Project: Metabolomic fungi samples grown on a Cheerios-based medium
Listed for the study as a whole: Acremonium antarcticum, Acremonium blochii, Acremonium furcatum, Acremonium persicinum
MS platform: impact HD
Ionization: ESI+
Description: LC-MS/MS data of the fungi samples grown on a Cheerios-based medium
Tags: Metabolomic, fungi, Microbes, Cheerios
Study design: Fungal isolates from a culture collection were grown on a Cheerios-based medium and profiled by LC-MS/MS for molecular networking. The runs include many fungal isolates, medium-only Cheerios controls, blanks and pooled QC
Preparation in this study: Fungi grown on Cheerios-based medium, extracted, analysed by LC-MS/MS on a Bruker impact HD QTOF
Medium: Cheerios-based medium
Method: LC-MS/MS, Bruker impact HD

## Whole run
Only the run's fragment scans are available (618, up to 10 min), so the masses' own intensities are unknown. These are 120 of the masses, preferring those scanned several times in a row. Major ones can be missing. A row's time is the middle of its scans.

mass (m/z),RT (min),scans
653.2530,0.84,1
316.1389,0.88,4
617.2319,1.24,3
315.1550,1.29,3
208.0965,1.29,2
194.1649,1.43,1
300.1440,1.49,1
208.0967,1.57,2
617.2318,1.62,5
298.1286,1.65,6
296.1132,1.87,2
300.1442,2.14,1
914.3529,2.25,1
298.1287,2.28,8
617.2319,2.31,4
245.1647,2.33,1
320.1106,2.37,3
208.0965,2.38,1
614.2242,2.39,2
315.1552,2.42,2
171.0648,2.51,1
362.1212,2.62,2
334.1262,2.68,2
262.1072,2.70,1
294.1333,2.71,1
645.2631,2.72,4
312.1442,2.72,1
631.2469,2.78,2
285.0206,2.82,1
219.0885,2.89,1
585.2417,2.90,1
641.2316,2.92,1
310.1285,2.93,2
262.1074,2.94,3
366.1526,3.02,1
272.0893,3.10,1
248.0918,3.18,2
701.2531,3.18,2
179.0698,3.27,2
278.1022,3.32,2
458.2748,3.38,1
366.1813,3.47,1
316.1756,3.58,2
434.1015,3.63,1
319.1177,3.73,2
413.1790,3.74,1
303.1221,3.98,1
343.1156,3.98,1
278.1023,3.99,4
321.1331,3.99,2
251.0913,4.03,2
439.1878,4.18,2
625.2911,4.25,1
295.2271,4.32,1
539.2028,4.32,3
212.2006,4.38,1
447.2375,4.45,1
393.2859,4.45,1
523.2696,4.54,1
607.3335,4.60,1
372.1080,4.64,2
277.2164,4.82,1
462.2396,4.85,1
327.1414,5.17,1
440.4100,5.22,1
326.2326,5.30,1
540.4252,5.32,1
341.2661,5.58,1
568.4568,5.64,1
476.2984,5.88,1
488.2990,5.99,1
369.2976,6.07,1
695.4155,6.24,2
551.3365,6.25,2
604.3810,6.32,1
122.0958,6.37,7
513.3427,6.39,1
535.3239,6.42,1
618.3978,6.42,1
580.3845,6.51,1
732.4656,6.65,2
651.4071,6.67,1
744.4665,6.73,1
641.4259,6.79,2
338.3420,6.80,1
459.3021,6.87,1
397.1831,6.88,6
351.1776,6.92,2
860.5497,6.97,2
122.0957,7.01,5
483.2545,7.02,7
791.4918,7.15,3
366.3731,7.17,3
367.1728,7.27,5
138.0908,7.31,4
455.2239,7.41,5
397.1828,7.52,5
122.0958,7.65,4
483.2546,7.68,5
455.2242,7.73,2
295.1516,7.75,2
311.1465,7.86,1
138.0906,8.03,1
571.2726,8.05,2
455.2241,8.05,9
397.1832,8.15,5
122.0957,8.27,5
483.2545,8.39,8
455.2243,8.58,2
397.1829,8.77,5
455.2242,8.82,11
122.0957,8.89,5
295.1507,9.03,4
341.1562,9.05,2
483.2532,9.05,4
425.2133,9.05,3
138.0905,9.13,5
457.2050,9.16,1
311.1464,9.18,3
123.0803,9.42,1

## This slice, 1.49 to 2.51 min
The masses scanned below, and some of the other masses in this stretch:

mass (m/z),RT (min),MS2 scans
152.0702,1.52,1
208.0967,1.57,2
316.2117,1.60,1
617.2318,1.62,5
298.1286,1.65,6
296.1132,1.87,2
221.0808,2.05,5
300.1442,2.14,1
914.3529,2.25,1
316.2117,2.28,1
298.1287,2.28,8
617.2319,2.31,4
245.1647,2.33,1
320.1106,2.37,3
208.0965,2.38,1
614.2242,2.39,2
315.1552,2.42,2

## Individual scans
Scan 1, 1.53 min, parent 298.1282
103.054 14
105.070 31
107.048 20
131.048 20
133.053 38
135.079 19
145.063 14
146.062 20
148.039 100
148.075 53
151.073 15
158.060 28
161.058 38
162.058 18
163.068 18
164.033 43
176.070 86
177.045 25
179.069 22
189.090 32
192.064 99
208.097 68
Ion C14H20NO6+, likely [M+H]+ of C14H19NO6; structure open. Confidence 0.82.
Possible structures for C14H19NO6 [M+H]+ (probability):
  Triticone E, CCC=C1C=CC(=O)C(O)C12C(=O)N(OC)C(C)(O)C2O 0.20
  CCOC(=O)C1=C(C)NC(C)=C(C(=O)OCC)C1C(=O)O 0.04
  other 0.76
Assigned peaks:
  103.054 C8H7+ (loss of C6H13NO6)
  105.070 C8H9+ (loss of C6H11NO6)
  107.048 C7H7O+ (loss of C7H13NO5)
  131.048 C9H7O+ (loss of C5H13NO5)
  135.079 C9H11O+ (loss of C5H9NO5)
  145.063 C10H9O+ (loss of C4H11NO5)
  148.039 C8H6NO2+ (loss of C6H14O4)
  148.075 C9H10NO+ (loss of C5H10O5)
  158.060 C10H8NO+
  161.058 C10H9O2+ (loss of C4H11NO4)
  164.033 C8H6NO3+ (loss of C6H14O3)
  176.070 C10H10NO2+ (loss of C4H10O4)
  179.069 C10H11O3+ (loss of C4H9NO3)
  189.090 C12H13O2+ (loss of C2H7NO4)
  192.064 C10H10NO3+ (loss of C4H10O3)
  208.097 C11H14NO3+ (loss of C3H6O3)

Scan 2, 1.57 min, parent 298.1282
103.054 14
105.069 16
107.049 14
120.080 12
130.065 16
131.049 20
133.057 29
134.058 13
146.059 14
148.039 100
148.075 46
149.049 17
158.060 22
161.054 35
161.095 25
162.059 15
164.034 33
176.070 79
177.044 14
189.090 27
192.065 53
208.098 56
Ion C14H20NO6+, likely [M+H]+ of C14H19NO6; structure open. Confidence 0.83.
Possible structures for C14H19NO6 [M+H]+ (probability):
  Triticone E, CCC=C1C=CC(=O)C(O)C12C(=O)N(OC)C(C)(O)C2O 0.20
  CCOC(=O)C1=C(C)NC(C)=C(C(=O)OCC)C1C(=O)O 0.04
  other 0.76
Assigned peaks:
  103.054 C8H7+ (loss of C6H13NO6)
  105.069 C8H9+ (loss of C6H11NO6)
  107.049 C7H7O+ (loss of C7H13NO5)
  120.080 C8H10N+ (loss of C6H10O6)
  130.065 C9H8N+ (loss of C5H12O6)
  131.049 C9H7O+ (loss of C5H13NO5)
  146.059 C9H8NO+ (loss of C5H12O5)
  148.039 C8H6NO2+ (loss of C6H14O4)
  148.075 C9H10NO+ (loss of C5H10O5)
  158.060 C10H8NO+
  161.095 C11H13O+ (loss of C3H7NO5)
  164.034 C8H6NO3+ (loss of C6H14O3)
  176.070 C10H10NO2+ (loss of C4H10O4)
  189.090 C12H13O2+ (loss of C2H7NO4)
  192.065 C10H10NO3+ (loss of C4H10O3)
  208.098 C11H14NO3+ (loss of C3H6O3)

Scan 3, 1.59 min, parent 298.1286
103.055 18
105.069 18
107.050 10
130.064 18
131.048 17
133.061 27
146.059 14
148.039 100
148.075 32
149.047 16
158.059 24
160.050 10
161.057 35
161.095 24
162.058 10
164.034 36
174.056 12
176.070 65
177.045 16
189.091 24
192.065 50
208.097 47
Ion C14H20NO6+, likely [M+H]+ of C14H19NO6; structure open. Confidence 0.82.
Possible structures for C14H19NO6 [M+H]+ (probability):
  Triticone E, CCC=C1C=CC(=O)C(O)C12C(=O)N(OC)C(C)(O)C2O 0.20
  CCOC(=O)C1=C(C)NC(C)=C(C(=O)OCC)C1C(=O)O 0.04
  other 0.76
Assigned peaks:
  103.055 C8H7+ (loss of C6H13NO6)
  105.069 C8H9+ (loss of C6H11NO6)
  107.050 C7H7O+ (loss of C7H13NO5)
  130.064 C9H8N+ (loss of C5H12O6)
  131.048 C9H7O+ (loss of C5H13NO5)
  146.059 C9H8NO+ (loss of C5H12O5)
  148.039 C8H6NO2+ (loss of C6H14O4)
  148.075 C9H10NO+ (loss of C5H10O5)
  158.059 C10H8NO+
  161.095 C11H13O+ (loss of C3H7NO5)
  164.034 C8H6NO3+ (loss of C6H14O3)
  176.070 C10H10NO2+ (loss of C4H10O4)
  189.091 C12H13O2+ (loss of C2H7NO4)
  192.065 C10H10NO3+ (loss of C4H10O3)
  208.097 C11H14NO3+ (loss of C3H6O3)

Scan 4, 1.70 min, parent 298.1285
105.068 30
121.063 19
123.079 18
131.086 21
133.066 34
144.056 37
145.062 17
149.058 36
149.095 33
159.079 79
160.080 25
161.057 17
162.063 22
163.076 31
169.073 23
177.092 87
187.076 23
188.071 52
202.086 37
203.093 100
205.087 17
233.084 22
Best ion formula, uncertain: C14H20NO6+. Confidence 0.70.
Possible structures for C14H19NO6 [M+H]+ (probability):
  Triticone E, CCC=C1C=CC(=O)C(O)C12C(=O)N(OC)C(C)(O)C2O 0.47
  other 0.53
Assigned peaks:
  131.086 C10H11+ (loss of C4H9NO6)
  149.095 C10H13O+ (loss of C4H7NO5)
  159.079 C11H11O+ (loss of C3H9NO5)
  163.076 C10H11O2+ (loss of C4H9NO4)
  177.092 C11H13O2+ (loss of C3H7NO4)
  187.076 C12H11O2+
  188.071 C11H10NO2+
  202.086 C12H12NO2+
  205.087 C12H13O3+ (loss of C2H7NO3)

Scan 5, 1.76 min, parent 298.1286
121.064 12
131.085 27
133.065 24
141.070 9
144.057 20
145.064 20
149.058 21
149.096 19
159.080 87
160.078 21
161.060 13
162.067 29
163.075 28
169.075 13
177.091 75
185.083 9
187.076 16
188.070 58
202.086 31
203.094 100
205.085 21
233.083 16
Best ion formula, uncertain: C14H20NO6+. Confidence 0.70.
Possible structures for C14H19NO6 [M+H]+ (probability):
  Triticone E, CCC=C1C=CC(=O)C(O)C12C(=O)N(OC)C(C)(O)C2O 0.47
  other 0.53
Assigned peaks:
  121.064 C8H9O+ (loss of C6H11NO5)
  131.085 C10H11+ (loss of C4H9NO6)
  133.065 C9H9O+ (loss of C5H11NO5)
  141.070 C11H9+
  145.064 C10H9O+ (loss of C4H11NO5)
  149.058 C9H9O2+ (loss of C5H11NO4)
  149.096 C10H13O+ (loss of C4H7NO5)
  159.080 C11H11O+ (loss of C3H9NO5)
  161.060 C10H9O2+ (loss of C4H11NO4)
  163.075 C10H11O2+ (loss of C4H9NO4)
  177.091 C11H13O2+ (loss of C3H7NO4)
  187.076 C12H11O2+
  188.070 C11H10NO2+
  202.086 C12H12NO2+
  205.085 C12H13O3+ (loss of C2H7NO3)

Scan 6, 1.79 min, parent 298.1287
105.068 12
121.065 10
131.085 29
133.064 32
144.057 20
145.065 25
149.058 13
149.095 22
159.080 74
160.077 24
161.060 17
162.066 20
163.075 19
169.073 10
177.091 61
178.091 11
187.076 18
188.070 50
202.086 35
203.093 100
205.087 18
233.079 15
Best ion formula, uncertain: C14H20NO6+. Confidence 0.70.
Possible structures for C14H19NO6 [M+H]+ (probability):
  Triticone E, CCC=C1C=CC(=O)C(O)C12C(=O)N(OC)C(C)(O)C2O 0.47
  other 0.53
Assigned peaks:
  105.068 C8H9+ (loss of C6H11NO6)
  121.065 C8H9O+ (loss of C6H11NO5)
  131.085 C10H11+ (loss of C4H9NO6)
  133.064 C9H9O+ (loss of C5H11NO5)
  145.065 C10H9O+ (loss of C4H11NO5)
  149.095 C10H13O+ (loss of C4H7NO5)
  159.080 C11H11O+ (loss of C3H9NO5)
  161.060 C10H9O2+ (loss of C4H11NO4)
  163.075 C10H11O2+ (loss of C4H9NO4)
  177.091 C11H13O2+ (loss of C3H7NO4)
  187.076 C12H11O2+
  188.070 C11H10NO2+
  202.086 C12H12NO2+
  233.079 C13H13O4+

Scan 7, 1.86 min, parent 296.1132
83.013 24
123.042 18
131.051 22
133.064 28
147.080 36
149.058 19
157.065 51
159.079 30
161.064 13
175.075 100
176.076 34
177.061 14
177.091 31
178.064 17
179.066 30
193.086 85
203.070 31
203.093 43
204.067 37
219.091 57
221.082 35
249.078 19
Best ion formula, uncertain: C14H18NO6+. Confidence 0.76.
Assigned peaks:
  83.013 C4H3O2+
  133.064 C9H9O+ (loss of C5H9NO5)
  147.080 C10H11O+ (loss of C4H7NO5)
  149.058 C9H9O2+ (loss of C5H9NO4)
  157.065 C11H9O+ (loss of C3H9NO5)
  159.079 C11H11O+ (loss of C3H7NO5)
  175.075 C11H11O2+ (loss of C3H7NO4)
  177.091 C11H13O2+ (loss of C3H5NO4)
  178.064 C13H8N+
  193.086 C11H13O3+ (loss of C3H5NO3)
  203.070 C12H11O3+ (loss of C2H7NO3)
  221.082 C12H13O4+ (loss of C2H5NO2)

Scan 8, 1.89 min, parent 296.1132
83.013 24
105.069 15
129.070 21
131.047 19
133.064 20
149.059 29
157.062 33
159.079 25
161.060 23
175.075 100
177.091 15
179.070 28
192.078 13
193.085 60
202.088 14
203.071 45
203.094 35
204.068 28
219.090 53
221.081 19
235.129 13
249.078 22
Best ion formula, uncertain: C14H18NO6+. Confidence 0.76.
Assigned peaks:
  83.013 C4H3O2+
  105.069 C8H9+ (loss of C6H9NO6)
  129.070 C10H9+ (loss of C4H9NO6)
  133.064 C9H9O+ (loss of C5H9NO5)
  149.059 C9H9O2+ (loss of C5H9NO4)
  159.079 C11H11O+ (loss of C3H7NO5)
  161.060 C10H9O2+ (loss of C4H9NO4)
  175.075 C11H11O2+ (loss of C3H7NO4)
  177.091 C11H13O2+ (loss of C3H5NO4)
  179.070 C10H11O3+ (loss of C4H7NO3)
  193.085 C11H13O3+ (loss of C3H5NO3)
  203.071 C12H11O3+ (loss of C2H7NO3)
  221.081 C12H13O4+ (loss of C2H5NO2)

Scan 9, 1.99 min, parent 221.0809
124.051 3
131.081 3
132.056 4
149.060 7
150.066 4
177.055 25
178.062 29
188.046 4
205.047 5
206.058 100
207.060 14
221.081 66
Level 3: C12H12O4 | [M+H]+ | Eugenitin or isomer | O=c1cc(C)oc2cc(OC)c(C)c(O)c12.
Assigned peaks:
  149.060 C9H9O2+ (loss of C3H4O2)
  177.055 C10H9O3+ (loss of C2H4O)
  221.081 C12H13O4+ precursor

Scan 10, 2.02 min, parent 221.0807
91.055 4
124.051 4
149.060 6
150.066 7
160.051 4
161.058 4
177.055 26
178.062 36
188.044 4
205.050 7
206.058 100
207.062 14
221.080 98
Level 3: C12H12O4 | [M+H]+ | Eugenitin or isomer | Oc1c(C)c(OC)cc2oc(C)cc(=O)c12.
Assigned peaks:
  149.060 C9H9O2+ (loss of C3H4O2)
  161.058 C10H9O2+ (loss of C2H4O2)
  177.055 C10H9O3+ (loss of C2H4O)
  205.050 C11H9O4+ (loss of CH4)
  221.080 C12H13O4+ precursor

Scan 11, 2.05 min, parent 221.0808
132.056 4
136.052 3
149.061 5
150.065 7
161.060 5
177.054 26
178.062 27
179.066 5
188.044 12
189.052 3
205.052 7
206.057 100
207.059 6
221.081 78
[M+H]+ of C12H12O4. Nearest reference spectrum Eugenitin, COc1cc2oc(C)cc(=O)c2c(O)c1C; the fit is partial, so an isomer is as likely.
Assigned peaks:
  161.060 C10H9O2+ (loss of C2H4O2)
  177.054 C10H9O3+ (loss of C2H4O)
  221.081 C12H13O4+ precursor

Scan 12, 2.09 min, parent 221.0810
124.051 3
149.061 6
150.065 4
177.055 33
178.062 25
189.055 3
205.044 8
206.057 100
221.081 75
Ion formula C12H13O4+; adduct and structure open. Confidence 1.00. Class: Benzopyrans.
Assigned peaks:
  177.055 C10H9O3+ (loss of C2H4O)
  221.081 C12H13O4+ precursor

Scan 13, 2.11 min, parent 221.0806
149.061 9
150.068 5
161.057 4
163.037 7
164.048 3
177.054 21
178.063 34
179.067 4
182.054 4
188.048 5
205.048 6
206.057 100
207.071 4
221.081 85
Tentative: Eugenitin (C12H12O4, [M+H]+), COc1cc2oc(C)cc(=O)c2c(O)c1C, or a close isomer. Could also be 5,7-Dimethoxy-4-methylcoumarin (COc1cc(OC)c2c(C)cc(=O)oc2c1).
Assigned peaks:
  149.061 C9H9O2+ (loss of C3H4O2)
  177.054 C10H9O3+ (loss of C2H4O)
  205.048 C11H9O4+ (loss of CH4)
  221.081 C12H13O4+ precursor

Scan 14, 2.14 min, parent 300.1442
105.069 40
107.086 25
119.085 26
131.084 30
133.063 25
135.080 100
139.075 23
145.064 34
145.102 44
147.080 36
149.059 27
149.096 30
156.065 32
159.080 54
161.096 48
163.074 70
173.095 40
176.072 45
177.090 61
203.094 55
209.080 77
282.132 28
Level 4: C14H21NO6 | [M+H]+.
Assigned peaks:
  105.069 C8H9+ (loss of C6H13NO6)
  107.086 C8H11+ (loss of C6H11NO6)
  119.085 C9H11+ (loss of C5H11NO6)
  131.084 C10H11+ (loss of C4H11NO6)
  135.080 C9H11O+ (loss of C5H11NO5)
  139.075 C8H11O2+ (loss of C6H11NO4)
  145.064 C10H9O+
  145.102 C11H13+ (loss of C3H9NO6)
  147.080 C10H11O+ (loss of C4H11NO5)
  149.059 C9H9O2+ (loss of C5H13NO4)
  149.096 C10H13O+ (loss of C4H9NO5)
  156.065 C7H10NO3+ (loss of C7H12O3)
  159.080 C11H11O+
  161.096 C11H13O+ (loss of C3H9NO5)
  163.074 C10H11O2+ (loss of C4H11NO4)
  173.095 C12H13O+
  177.090 C11H13O2+ (loss of C3H9NO4)
  282.132 C14H20NO5+ (loss of H2O)

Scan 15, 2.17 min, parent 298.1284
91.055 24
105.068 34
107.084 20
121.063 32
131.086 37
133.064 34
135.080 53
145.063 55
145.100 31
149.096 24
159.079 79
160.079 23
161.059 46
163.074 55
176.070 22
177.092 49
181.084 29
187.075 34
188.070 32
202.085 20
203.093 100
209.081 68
Best ion formula, uncertain: C14H20NO6+. Confidence 0.70.
Possible structures for C14H19NO6 [M+H]+ (probability):
  Triticone E, CCC=C1C=CC(=O)C(O)C12C(=O)N(OC)C(C)(O)C2O 0.47
  other 0.53
Assigned peaks:
  91.055 C7H7+
  107.084 C8H11+ (loss of C6H9NO6)
  121.063 C8H9O+ (loss of C6H11NO5)
  131.086 C10H11+ (loss of C4H9NO6)
  133.064 C9H9O+ (loss of C5H11NO5)
  135.080 C9H11O+ (loss of C5H9NO5)
  145.063 C10H9O+ (loss of C4H11NO5)
  145.100 C11H13+ (loss of C3H7NO6)
  149.096 C10H13O+ (loss of C4H7NO5)
  159.079 C11H11O+ (loss of C3H9NO5)
  161.059 C10H9O2+ (loss of C4H11NO4)
  163.074 C10H11O2+ (loss of C4H9NO4)
  176.070 C10H10NO2+ (loss of C4H10O4)
  177.092 C11H13O2+ (loss of C3H7NO4)
  181.084 C10H13O3+ (loss of C4H7NO3)
  187.075 C12H11O2+
  188.070 C11H10NO2+
  202.085 C12H12NO2+

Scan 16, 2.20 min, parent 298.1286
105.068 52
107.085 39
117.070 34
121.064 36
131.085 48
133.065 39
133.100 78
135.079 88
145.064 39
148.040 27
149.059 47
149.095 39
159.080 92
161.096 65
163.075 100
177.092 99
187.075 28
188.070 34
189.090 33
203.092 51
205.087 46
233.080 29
Ion formula C14H20NO6+; adduct and structure open. Confidence 0.98.
Possible structures for C14H19NO6 [M+H]+ (probability):
  Triticone E, CCC=C1C=CC(=O)C(O)C12C(=O)N(OC)C(C)(O)C2O 0.35
  other 0.65
Assigned peaks:
  107.085 C8H11+ (loss of C6H9NO6)
  117.070 C9H9+ (loss of C5H11NO6)
  121.064 C8H9O+ (loss of C6H11NO5)
  131.085 C10H11+ (loss of C4H9NO6)
  133.065 C9H9O+ (loss of C5H11NO5)
  133.100 C10H13+ (loss of C4H7NO6)
  135.079 C9H11O+ (loss of C5H9NO5)
  145.064 C10H9O+ (loss of C4H11NO5)
  148.040 C8H6NO2+ (loss of C6H14O4)
  149.059 C9H9O2+ (loss of C5H11NO4)
  149.095 C10H13O+ (loss of C4H7NO5)
  159.080 C11H11O+ (loss of C3H9NO5)
  161.096 C11H13O+ (loss of C3H7NO5)
  163.075 C10H11O2+ (loss of C4H9NO4)
  177.092 C11H13O2+ (loss of C3H7NO4)
  187.075 C12H11O2+
  188.070 C11H10NO2+
  189.090 C12H13O2+ (loss of C2H7NO4)
  203.092 C9H15O5+ (loss of C5H5NO)
  205.087 C12H13O3+ (loss of C2H7NO3)
  233.080 C13H13O4+

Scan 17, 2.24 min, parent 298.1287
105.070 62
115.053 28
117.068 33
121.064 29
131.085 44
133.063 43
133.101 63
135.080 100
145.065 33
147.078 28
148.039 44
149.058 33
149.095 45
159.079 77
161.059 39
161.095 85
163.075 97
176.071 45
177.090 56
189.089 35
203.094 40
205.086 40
Ion formula C14H20NO6+; adduct and structure open. Confidence 0.98.
Possible structures for C14H19NO6 [M+H]+ (probability):
  Triticone E, CCC=C1C=CC(=O)C(O)C12C(=O)N(OC)C(C)(O)C2O 0.35
  other 0.65
Assigned peaks:
  105.070 C8H9+ (loss of C6H11NO6)
  115.053 C9H7+ (loss of C5H13NO6)
  121.064 C8H9O+ (loss of C6H11NO5)
  131.085 C10H11+ (loss of C4H9NO6)
  133.063 C9H9O+ (loss of C5H11NO5)
  133.101 C10H13+ (loss of C4H7NO6)
  135.080 C9H11O+ (loss of C5H9NO5)
  145.065 C10H9O+ (loss of C4H11NO5)
  148.039 C8H6NO2+ (loss of C6H14O4)
  149.095 C10H13O+ (loss of C4H7NO5)
  159.079 C11H11O+ (loss of C3H9NO5)
  161.059 C10H9O2+ (loss of C4H11NO4)
  161.095 C11H13O+ (loss of C3H7NO5)
  163.075 C10H11O2+ (loss of C4H9NO4)
  176.071 C10H10NO2+ (loss of C4H10O4)
  177.090 C11H13O2+ (loss of C3H7NO4)
  189.089 C12H13O2+ (loss of C2H7NO4)
  205.086 C12H13O3+ (loss of C2H7NO3)

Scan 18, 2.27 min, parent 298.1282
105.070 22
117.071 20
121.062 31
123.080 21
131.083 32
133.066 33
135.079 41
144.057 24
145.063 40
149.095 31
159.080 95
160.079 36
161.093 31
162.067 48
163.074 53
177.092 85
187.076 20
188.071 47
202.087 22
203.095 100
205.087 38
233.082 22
Best ion formula, uncertain: C14H20NO6+. Confidence 0.70.
Possible structures for C14H19NO6 [M+H]+ (probability):
  Triticone E, CCC=C1C=CC(=O)C(O)C12C(=O)N(OC)C(C)(O)C2O 0.47
  other 0.53
Assigned peaks:
  105.070 C8H9+ (loss of C6H11NO6)
  133.066 C9H9O+ (loss of C5H11NO5)
  135.079 C9H11O+ (loss of C5H9NO5)
  149.095 C10H13O+ (loss of C4H7NO5)
  159.080 C11H11O+ (loss of C3H9NO5)
  163.074 C10H11O2+ (loss of C4H9NO4)
  177.092 C11H13O2+ (loss of C3H7NO4)
  187.076 C12H11O2+
  188.071 C11H10NO2+
  202.087 C12H12NO2+
  205.087 C12H13O3+ (loss of C2H7NO3)
  233.082 C13H13O4+

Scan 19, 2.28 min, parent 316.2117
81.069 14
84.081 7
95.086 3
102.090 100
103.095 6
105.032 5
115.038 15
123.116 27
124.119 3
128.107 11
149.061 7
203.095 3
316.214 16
Ion C16H30NO5+, likely [M+H]+ of C16H29NO5; structure open. Confidence 0.89.
Possible structures for C16H29NO5 [M+H]+ (probability):
  COC(=O)CCC(=O)OCCN1C(C)(C)CC(O)CC1(C)C 0.11
  CC1(C)CC(OC(=O)CCCC(=O)O)CC(C)(C)N1CCO (in silico) 0.03
  COC(=O)CCC(=O)OC1CC(C)(C)N(CCO)C(C)(C)C1 (in silico) 0.03
  other 0.83
Assigned peaks:
  81.069 C6H9+
  84.081 C5H10N+
  102.090 C5H12NO+
  105.032 C7H5O+
  115.038 C5H7O3+
  123.116 C9H15+ (loss of C7H15NO5)
  128.107 C7H14NO+ (loss of C9H16O4)
  149.061 C9H9O2+
  316.214 C16H30NO5+ precursor

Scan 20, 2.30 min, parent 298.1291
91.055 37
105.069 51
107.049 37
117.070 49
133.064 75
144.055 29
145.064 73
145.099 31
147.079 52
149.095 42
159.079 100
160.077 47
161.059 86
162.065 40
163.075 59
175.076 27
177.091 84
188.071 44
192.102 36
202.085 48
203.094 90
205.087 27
Best ion formula, uncertain: C14H20NO6+. Confidence 0.70.
Possible structures for C14H19NO6 [M+H]+ (probability):
  Triticone E, CCC=C1C=CC(=O)C(O)C12C(=O)N(OC)C(C)(O)C2O 0.47
  other 0.53
Assigned peaks:
  91.055 C7H7+
  105.069 C8H9+ (loss of C6H11NO6)
  107.049 C7H7O+ (loss of C7H13NO5)
  117.070 C9H9+ (loss of C5H11NO6)
  133.064 C9H9O+ (loss of C5H11NO5)
  145.064 C10H9O+ (loss of C4H11NO5)
  147.079 C10H11O+ (loss of C4H9NO5)
  149.095 C10H13O+ (loss of C4H7NO5)
  159.079 C11H11O+ (loss of C3H9NO5)
  160.077 C10H10NO+ (loss of C4H10O5)
  161.059 C10H9O2+ (loss of C4H11NO4)
  163.075 C10H11O2+ (loss of C4H9NO4)
  175.076 C11H11O2+ (loss of C3H9NO4)
  177.091 C11H13O2+ (loss of C3H7NO4)
  188.071 C11H10NO2+
  192.102 C11H14NO2+ (loss of C3H6O4)
  202.085 C12H12NO2+
  205.087 C12H13O3+ (loss of C2H7NO3)

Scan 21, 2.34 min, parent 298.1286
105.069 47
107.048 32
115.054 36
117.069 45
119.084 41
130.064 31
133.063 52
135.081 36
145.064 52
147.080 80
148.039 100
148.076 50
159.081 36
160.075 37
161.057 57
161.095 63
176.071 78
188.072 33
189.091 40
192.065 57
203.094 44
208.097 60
Ion C14H20NO6+, likely [M+H]+ of C14H19NO6; structure open. Confidence 0.80.
Possible structures for C14H19NO6 [M+H]+ (probability):
  Triticone E, CCC=C1C=CC(=O)C(O)C12C(=O)N(OC)C(C)(O)C2O 0.39
  other 0.61
Assigned peaks:
  105.069 C8H9+ (loss of C6H11NO6)
  107.048 C7H7O+ (loss of C7H13NO5)
  115.054 C9H7+ (loss of C5H13NO6)
  117.069 C9H9+ (loss of C5H11NO6)
  119.084 C9H11+ (loss of C5H9NO6)
  130.064 C9H8N+ (loss of C5H12O6)
  133.063 C9H9O+ (loss of C5H11NO5)
  135.081 C9H11O+ (loss of C5H9NO5)
  145.064 C10H9O+ (loss of C4H11NO5)
  147.080 C10H11O+ (loss of C4H9NO5)
  148.039 C8H6NO2+ (loss of C6H14O4)
  148.076 C9H10NO+ (loss of C5H10O5)
  159.081 C11H11O+ (loss of C3H9NO5)
  160.075 C10H10NO+ (loss of C4H10O5)
  161.095 C11H13O+ (loss of C3H7NO5)
  176.071 C10H10NO2+ (loss of C4H10O4)
  188.072 C11H10NO2+
  189.091 C12H13O2+ (loss of C2H7NO4)
  192.065 C10H10NO3+ (loss of C4H10O3)
  208.097 C11H14NO3+ (loss of C3H6O3)

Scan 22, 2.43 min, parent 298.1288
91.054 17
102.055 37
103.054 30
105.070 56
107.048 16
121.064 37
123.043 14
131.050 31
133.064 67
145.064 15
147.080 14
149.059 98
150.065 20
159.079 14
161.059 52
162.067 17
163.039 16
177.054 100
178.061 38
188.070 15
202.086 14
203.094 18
Ion C14H20NO6+, likely [M+H]+ of C14H19NO6; structure open. Confidence 0.74.
Possible structures for C14H19NO6 [M+H]+ (probability):
  Triticone E, CCC=C1C=CC(=O)C(O)C12C(=O)N(OC)C(C)(O)C2O 0.21
  CNC(=O)OC1OC=C(C(=O)OC)C2CC=C(COC)C12 0.15
  CCOC(=O)C1=COC(OC(=O)NC)C2C(CO)=CCC12 0.05
  other 0.59
Assigned peaks:
  91.054 C7H7+
  102.055 C4H8NO2+ (loss of C10H12O4)
  103.054 C8H7+ (loss of C6H13NO6)
  105.070 C8H9+ (loss of C6H11NO6)
  107.048 C7H7O+ (loss of C7H13NO5)
  121.064 C8H9O+ (loss of C6H11NO5)
  131.050 C9H7O+ (loss of C5H13NO5)
  133.064 C9H9O+ (loss of C5H11NO5)
  145.064 C10H9O+ (loss of C4H11NO5)
  147.080 C10H11O+ (loss of C4H9NO5)
  149.059 C9H9O2+ (loss of C5H11NO4)
  159.079 C11H11O+ (loss of C3H9NO5)
  161.059 C10H9O2+ (loss of C4H11NO4)
  163.039 C9H7O3+ (loss of C5H13NO3)
  177.054 C10H9O3+ (loss of C4H11NO3)
  188.070 C11H10NO2+
  202.086 C12H12NO2+

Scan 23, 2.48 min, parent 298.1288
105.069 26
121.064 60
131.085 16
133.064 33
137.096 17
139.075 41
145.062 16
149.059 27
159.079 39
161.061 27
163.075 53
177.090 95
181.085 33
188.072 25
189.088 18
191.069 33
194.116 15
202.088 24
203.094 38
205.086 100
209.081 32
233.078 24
Ion C14H20NO6+, likely [M+H]+ of C14H19NO6; structure open. Confidence 0.74.
Possible structures for C14H19NO6 [M+H]+ (probability):
  Triticone E, CCC=C1C=CC(=O)C(O)C12C(=O)N(OC)C(C)(O)C2O 0.39
  CC=CC1C=CC(=O)C(O)C12C(=O)N(OC)C(C)(O)C2O 0.06
  CCC12OC1CC1C(C(=O)OC)=COC(OC(=O)NC)C12 0.03
  other 0.52
Assigned peaks:
  105.069 C8H9+ (loss of C6H11NO6)
  121.064 C8H9O+ (loss of C6H11NO5)
  131.085 C10H11+ (loss of C4H9NO6)
  133.064 C9H9O+ (loss of C5H11NO5)
  137.096 C9H13O+ (loss of C5H7NO5)
  139.075 C8H11O2+ (loss of C6H9NO4)
  149.059 C9H9O2+ (loss of C5H11NO4)
  159.079 C11H11O+ (loss of C3H9NO5)
  163.075 C10H11O2+ (loss of C4H9NO4)
  177.090 C11H13O2+ (loss of C3H7NO4)
  181.085 C10H13O3+ (loss of C4H7NO3)
  191.069 C11H11O3+ (loss of C3H9NO3)
  194.116 C11H16NO2+ (loss of C3H4O4)
  205.086 C12H13O3+ (loss of C2H7NO3)

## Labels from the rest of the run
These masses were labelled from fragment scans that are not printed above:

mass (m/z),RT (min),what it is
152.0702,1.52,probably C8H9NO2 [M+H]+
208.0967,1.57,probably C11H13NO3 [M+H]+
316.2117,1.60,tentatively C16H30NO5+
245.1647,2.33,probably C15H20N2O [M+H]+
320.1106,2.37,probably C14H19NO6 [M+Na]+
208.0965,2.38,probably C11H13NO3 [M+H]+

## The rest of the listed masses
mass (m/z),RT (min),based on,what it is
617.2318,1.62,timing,probably [2M+Na]+ of the molecule that gives 298.1286 (C14H19NO6)
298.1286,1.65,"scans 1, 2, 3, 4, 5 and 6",probably C14H19NO6 [M+H]+
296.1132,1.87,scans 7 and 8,tentatively C14H18NO6+
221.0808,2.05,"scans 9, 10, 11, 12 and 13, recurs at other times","tentatively Eugenitin or an isomer, C12H12O4 [M+H]+ (perhaps background, or a peak's tail)"
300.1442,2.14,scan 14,probably C14H21NO6 [M+H]+
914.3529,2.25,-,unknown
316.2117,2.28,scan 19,probably C16H29NO5 [M+H]+
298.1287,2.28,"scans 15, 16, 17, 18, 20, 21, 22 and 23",probably C14H19NO6 [M+H]+
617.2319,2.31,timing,probably [2M+Na]+ of the molecule that gives 298.1287 (C14H19NO6)
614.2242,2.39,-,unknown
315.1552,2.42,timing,probably [M+NH4]+ of the molecule that gives 320.1106 (C14H19NO6)

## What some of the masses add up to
- At 1.65 min, 2 masses probably come from one molecule, C14H19NO6: 298.1286 [M+H]+ and 617.2318 [2M+Na]+.
- At 2.28 min, 2 masses probably come from one molecule, C14H19NO6: 298.1287 [M+H]+ and 617.2319 [2M+Na]+.
- At 2.37 min, 2 masses probably come from one molecule, C14H19NO6: 320.1106 [M+Na]+ and 315.1552 [M+NH4]+.